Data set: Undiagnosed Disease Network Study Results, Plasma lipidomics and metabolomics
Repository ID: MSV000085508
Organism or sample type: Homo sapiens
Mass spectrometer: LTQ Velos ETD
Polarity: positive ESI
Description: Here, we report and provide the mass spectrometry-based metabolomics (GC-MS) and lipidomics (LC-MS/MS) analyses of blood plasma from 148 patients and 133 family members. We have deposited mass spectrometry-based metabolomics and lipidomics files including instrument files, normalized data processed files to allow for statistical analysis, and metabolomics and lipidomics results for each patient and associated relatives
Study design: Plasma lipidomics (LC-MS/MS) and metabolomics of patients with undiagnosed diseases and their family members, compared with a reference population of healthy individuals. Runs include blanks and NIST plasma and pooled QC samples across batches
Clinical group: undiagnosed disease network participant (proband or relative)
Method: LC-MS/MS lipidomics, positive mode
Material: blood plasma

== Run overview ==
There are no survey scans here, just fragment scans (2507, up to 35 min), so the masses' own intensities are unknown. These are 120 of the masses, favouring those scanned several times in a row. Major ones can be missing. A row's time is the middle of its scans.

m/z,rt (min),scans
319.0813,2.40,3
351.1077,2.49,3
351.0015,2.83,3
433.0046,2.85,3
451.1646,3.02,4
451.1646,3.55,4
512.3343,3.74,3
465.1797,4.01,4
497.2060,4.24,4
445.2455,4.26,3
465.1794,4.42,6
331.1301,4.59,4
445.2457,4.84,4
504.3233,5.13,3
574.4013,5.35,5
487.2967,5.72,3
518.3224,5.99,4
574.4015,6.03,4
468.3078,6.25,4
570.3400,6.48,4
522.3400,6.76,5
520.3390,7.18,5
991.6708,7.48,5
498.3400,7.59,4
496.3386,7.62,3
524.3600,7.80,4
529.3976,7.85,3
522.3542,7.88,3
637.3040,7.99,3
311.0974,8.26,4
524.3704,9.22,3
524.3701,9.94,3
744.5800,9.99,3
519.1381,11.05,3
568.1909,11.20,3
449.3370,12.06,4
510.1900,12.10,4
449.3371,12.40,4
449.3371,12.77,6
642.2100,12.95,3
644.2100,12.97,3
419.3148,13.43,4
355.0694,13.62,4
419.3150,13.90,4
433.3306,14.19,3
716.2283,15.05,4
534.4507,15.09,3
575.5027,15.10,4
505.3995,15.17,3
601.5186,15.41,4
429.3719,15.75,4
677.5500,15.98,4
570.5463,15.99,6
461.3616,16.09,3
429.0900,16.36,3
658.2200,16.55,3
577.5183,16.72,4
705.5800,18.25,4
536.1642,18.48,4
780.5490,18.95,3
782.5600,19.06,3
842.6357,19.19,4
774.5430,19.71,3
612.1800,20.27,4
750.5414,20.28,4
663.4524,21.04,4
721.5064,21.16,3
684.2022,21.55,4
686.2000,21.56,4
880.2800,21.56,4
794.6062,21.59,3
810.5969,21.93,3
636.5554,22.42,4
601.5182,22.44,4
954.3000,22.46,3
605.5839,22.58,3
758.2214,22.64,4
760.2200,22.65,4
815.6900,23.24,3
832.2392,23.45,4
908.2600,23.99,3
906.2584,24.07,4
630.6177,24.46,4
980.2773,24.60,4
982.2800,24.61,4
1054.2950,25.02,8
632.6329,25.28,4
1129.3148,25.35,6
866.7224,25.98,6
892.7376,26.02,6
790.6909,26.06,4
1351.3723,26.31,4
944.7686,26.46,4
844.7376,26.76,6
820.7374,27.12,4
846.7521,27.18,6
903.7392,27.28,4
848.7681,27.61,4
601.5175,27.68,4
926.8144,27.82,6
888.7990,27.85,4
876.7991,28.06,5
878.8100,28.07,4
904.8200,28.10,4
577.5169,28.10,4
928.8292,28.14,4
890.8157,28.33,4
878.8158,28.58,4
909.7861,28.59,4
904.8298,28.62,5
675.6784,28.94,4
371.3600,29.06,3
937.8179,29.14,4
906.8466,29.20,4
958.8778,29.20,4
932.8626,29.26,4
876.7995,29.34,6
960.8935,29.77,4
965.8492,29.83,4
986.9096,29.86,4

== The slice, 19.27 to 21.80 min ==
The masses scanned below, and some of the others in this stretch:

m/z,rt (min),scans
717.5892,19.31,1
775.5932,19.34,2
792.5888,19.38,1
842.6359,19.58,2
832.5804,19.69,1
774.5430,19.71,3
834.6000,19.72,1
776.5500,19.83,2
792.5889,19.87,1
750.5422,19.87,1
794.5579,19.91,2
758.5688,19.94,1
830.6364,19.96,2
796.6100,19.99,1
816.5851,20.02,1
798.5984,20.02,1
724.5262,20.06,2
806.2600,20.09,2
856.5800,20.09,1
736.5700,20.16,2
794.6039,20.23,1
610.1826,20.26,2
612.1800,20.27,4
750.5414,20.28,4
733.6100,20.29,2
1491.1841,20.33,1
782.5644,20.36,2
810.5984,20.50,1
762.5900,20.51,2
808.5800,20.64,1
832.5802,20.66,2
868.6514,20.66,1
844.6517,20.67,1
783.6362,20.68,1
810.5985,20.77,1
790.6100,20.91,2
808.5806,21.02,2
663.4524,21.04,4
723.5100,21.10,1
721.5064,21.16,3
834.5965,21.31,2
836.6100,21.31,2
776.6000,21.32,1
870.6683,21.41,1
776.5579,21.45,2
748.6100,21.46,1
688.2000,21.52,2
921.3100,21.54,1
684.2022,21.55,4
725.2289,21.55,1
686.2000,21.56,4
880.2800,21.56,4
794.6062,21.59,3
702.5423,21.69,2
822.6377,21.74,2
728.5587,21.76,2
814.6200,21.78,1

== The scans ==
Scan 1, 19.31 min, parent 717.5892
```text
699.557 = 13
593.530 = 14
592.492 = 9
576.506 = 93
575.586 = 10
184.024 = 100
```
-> Ion formula probably C40H82N2O6P+. This scan alone may not settle the call.

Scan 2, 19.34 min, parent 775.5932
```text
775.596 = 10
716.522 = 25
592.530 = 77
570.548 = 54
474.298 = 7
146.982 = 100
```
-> Ion formula probably C42H84N2O8P+. This scan alone may not settle the call. (p = 0.80).
Annotated peaks: m/z 474.298 C24H45NO6P+; m/z 592.530 C37H70NO4+; m/z 716.522 C39H75NO8P+ (loss of C3H9N); m/z 775.596 C42H84N2O8P+ precursor

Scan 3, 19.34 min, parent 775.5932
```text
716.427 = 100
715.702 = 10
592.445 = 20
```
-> Ion formula probably C42H84N2O8P+. Much of the strong signal is not assigned to this ion.

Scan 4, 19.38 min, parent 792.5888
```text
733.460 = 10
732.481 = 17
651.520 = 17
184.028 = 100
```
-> Ion formula probably C46H83NO7P+. (p = 0.83).
Annotated peaks: m/z 184.028 C8H9O3P+•

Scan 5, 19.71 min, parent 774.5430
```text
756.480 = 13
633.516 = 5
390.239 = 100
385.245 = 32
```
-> Ion formula probably C45H77NO7P+. This scan alone may not settle the call. (p = 0.67).
Annotated peaks: m/z 390.239 C19H37NO5P+

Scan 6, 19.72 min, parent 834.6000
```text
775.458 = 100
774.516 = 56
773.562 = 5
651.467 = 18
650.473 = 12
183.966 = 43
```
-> Ion formula probably C48H85NO8P+. Much of the strong signal is not assigned to this ion.

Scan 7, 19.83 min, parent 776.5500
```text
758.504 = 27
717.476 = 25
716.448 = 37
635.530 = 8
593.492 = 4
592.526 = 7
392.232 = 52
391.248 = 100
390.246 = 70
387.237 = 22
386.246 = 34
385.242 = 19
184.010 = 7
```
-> Ion formula probably C45H77NO7P+. What was isolated is the M+2 isotope of that ion.

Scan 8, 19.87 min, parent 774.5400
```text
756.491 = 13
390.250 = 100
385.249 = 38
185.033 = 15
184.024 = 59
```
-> Ion formula probably C45H77NO7P+. This scan alone may not settle the call.

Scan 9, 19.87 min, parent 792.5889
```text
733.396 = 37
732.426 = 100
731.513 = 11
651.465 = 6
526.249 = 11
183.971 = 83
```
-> Ion formula probably C46H83NO7P+. Much of the strong signal is not assigned to this ion.

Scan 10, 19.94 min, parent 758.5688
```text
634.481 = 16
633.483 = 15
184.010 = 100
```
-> Ion formula probably C42H81NO8P+. This scan alone may not settle the call.

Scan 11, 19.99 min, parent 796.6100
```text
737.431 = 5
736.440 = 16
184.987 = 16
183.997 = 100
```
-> Ion formula probably C46H85NO7P+. What was isolated is the M+2 isotope of that ion.

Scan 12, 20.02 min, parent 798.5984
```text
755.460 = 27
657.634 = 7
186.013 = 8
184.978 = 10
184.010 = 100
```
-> Ion formula probably C45H85NO8P+. This scan alone may not settle the call.

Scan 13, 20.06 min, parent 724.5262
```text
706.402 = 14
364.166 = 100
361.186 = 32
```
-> Ion formula probably C41H75NO7P+. (p = 0.88). Class: Glycerophospholipids. This scan alone may not settle the call.
Annotated peaks: m/z 364.166 C19H27NO4P+

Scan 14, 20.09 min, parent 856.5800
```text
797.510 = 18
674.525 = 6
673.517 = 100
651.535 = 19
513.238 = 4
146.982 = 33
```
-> Tentatively the lipid PC 40:6 (C48H84NO8P, [M+Na]+). (p = 0.61).
Annotated peaks: m/z 146.982 C2H5NaO4P+; m/z 513.238 C27H39NaO6P+; m/z 651.535 C43H71O4+; m/z 797.510 C45H75NaO8P+ (loss of C3H9N)

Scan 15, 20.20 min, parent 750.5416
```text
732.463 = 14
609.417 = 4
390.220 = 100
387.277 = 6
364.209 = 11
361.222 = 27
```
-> Ion formula probably C43H77NO7P+. This scan alone may not settle the call. (p = 0.76).
Annotated peaks: m/z 390.220 C22H33NO3P+

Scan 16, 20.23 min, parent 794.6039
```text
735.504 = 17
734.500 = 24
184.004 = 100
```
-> Ion formula probably C46H85NO7P+. This scan alone may not settle the call.

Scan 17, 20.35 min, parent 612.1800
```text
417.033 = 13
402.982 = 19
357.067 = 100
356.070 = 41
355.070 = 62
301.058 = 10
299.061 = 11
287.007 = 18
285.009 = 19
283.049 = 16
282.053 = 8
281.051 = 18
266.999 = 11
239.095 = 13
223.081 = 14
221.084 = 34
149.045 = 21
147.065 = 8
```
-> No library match. Formula: undetermined. Small ions: 149.045 C5H9O5+, 147.065 C6H11O4+.

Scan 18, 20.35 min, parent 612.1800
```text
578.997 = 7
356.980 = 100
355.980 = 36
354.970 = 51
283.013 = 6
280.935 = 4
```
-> Likely siloxane background ion. This scan alone may not settle the call. (p = 0.85)

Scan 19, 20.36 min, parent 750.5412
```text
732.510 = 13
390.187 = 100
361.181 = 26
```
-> Ion formula probably C43H77NO7P+.

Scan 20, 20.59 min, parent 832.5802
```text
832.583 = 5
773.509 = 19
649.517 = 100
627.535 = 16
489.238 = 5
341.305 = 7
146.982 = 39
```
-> Tentatively the lipid PC 38:4 (C46H84NO8P, [M+Na]+). (p = 0.50).
Annotated peaks: m/z 146.982 C2H5NaO4P+; m/z 341.305 C21H41O3+; m/z 489.238 C25H39NaO6P+; m/z 773.509 C43H75NaO8P+ (loss of C3H9N); m/z 832.583 C46H84NNaO8P+ precursor

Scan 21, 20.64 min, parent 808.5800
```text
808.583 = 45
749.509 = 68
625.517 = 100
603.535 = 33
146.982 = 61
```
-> Ion formula probably C44H84NNaO8P+. (p = 0.64).
Annotated peaks: m/z 146.982 C2H5NaO4P+; m/z 603.535 C39H71O4+; m/z 749.509 C41H75NaO8P+ (loss of C3H9N); m/z 808.583 C44H84NNaO8P+ precursor

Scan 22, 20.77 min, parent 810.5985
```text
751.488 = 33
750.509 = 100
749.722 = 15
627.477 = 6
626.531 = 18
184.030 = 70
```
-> Ion formula probably C46H85NO8P+. Much of the strong signal is not assigned to this ion.

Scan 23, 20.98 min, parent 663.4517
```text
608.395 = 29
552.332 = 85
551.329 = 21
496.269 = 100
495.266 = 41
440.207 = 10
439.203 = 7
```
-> [M+H]+ of C42H63O4P, probably Tris(2,4-di-tert-butylphenyl)phosphate, CC(C)(C)c1ccc(OP(=O)(Oc2ccc(C(C)(C)C)cc2C(C)(C)C)Oc2ccc(C(C)(C)C)cc2C(C)(C)C)c(C(C)(C)C)c1.

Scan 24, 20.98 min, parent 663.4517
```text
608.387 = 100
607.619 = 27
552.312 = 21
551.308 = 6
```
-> Ion formula C42H64O4P+; adduct and structure open. This scan alone may not settle the call. Much of the strong signal is not assigned to this ion.

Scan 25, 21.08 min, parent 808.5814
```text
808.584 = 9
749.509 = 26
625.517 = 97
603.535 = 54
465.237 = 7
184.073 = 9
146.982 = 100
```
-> Likely formula C44H84NO8P ([M+Na]+, ion C44H84NNaO8P+). (p = 0.70).
Annotated peaks: m/z 146.982 C2H5NaO4P+; m/z 465.237 C23H39NaO6P+; m/z 603.535 C39H71O4+; m/z 749.509 C41H75NaO8P+ (loss of C3H9N); m/z 808.584 C44H84NNaO8P+ precursor

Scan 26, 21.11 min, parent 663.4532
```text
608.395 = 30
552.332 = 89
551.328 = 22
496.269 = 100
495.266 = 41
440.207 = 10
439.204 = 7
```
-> [M+H]+ of C42H63O4P, probably Tris(2,4-di-tert-butylphenyl)phosphate, CC(C)(C)c1ccc(OP(=O)(Oc2ccc(C(C)(C)C)cc2C(C)(C)C)Oc2ccc(C(C)(C)C)cc2C(C)(C)C)c(C(C)(C)C)c1.

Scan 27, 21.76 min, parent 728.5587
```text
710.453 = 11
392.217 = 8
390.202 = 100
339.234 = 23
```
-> Ion formula probably C41H79NO7P+. This scan alone may not settle the call.

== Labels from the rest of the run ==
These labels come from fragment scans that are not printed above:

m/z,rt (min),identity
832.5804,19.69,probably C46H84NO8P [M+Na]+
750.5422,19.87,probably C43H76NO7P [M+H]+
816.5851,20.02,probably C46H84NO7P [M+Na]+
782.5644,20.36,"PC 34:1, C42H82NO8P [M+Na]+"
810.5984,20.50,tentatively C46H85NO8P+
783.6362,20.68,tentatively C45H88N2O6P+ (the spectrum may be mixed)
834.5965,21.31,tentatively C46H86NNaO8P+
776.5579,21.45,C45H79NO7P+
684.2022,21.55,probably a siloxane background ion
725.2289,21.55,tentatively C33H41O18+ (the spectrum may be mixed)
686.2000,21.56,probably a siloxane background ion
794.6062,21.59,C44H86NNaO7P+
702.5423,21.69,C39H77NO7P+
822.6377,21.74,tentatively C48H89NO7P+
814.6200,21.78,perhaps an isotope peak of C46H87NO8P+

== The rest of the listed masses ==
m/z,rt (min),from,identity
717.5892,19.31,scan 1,tentatively C40H82N2O6P+
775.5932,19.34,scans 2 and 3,tentatively C42H84N2O8P+
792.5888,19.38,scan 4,tentatively C46H83NO7P+
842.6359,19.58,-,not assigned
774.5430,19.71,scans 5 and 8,tentatively C45H77NO7P+
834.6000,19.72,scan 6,tentatively C48H85NO8P+ (the spectrum may be mixed)
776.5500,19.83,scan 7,perhaps an isotope peak of C45H77NO7P+
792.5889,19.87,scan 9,tentatively C46H83NO7P+ (the spectrum may be mixed)
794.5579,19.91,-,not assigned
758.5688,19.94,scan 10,tentatively C42H81NO8P+
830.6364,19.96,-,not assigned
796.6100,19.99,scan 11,perhaps an isotope peak of C46H85NO7P+
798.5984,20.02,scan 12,tentatively C45H85NO8P+
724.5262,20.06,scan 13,tentatively C41H75NO7P+
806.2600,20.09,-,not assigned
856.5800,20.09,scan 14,"tentatively PC 40:6, C48H84NO8P [M+Na]+"
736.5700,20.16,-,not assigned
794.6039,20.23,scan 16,tentatively C46H85NO7P+
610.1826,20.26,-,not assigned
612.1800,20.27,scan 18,probably a siloxane background ion
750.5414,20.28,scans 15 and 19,tentatively C43H77NO7P+
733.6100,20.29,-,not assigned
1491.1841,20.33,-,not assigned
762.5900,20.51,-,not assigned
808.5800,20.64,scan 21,tentatively C44H84NNaO8P+
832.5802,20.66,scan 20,"tentatively PC 38:4, C46H84NO8P [M+Na]+"
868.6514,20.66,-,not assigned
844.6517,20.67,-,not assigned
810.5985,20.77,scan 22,tentatively C46H85NO8P+ (the spectrum may be mixed)
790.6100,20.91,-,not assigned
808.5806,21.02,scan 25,probably C44H84NO8P [M+Na]+
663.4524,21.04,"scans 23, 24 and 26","likely Tris(2,4-di-tert-butylphenyl)phosphate, C42H63O4P [M+H]+, usually a lab contaminant"
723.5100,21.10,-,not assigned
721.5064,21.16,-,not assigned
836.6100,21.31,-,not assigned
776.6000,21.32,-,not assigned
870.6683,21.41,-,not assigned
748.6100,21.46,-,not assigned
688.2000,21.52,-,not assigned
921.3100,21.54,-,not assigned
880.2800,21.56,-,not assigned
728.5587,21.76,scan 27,tentatively C41H79NO7P+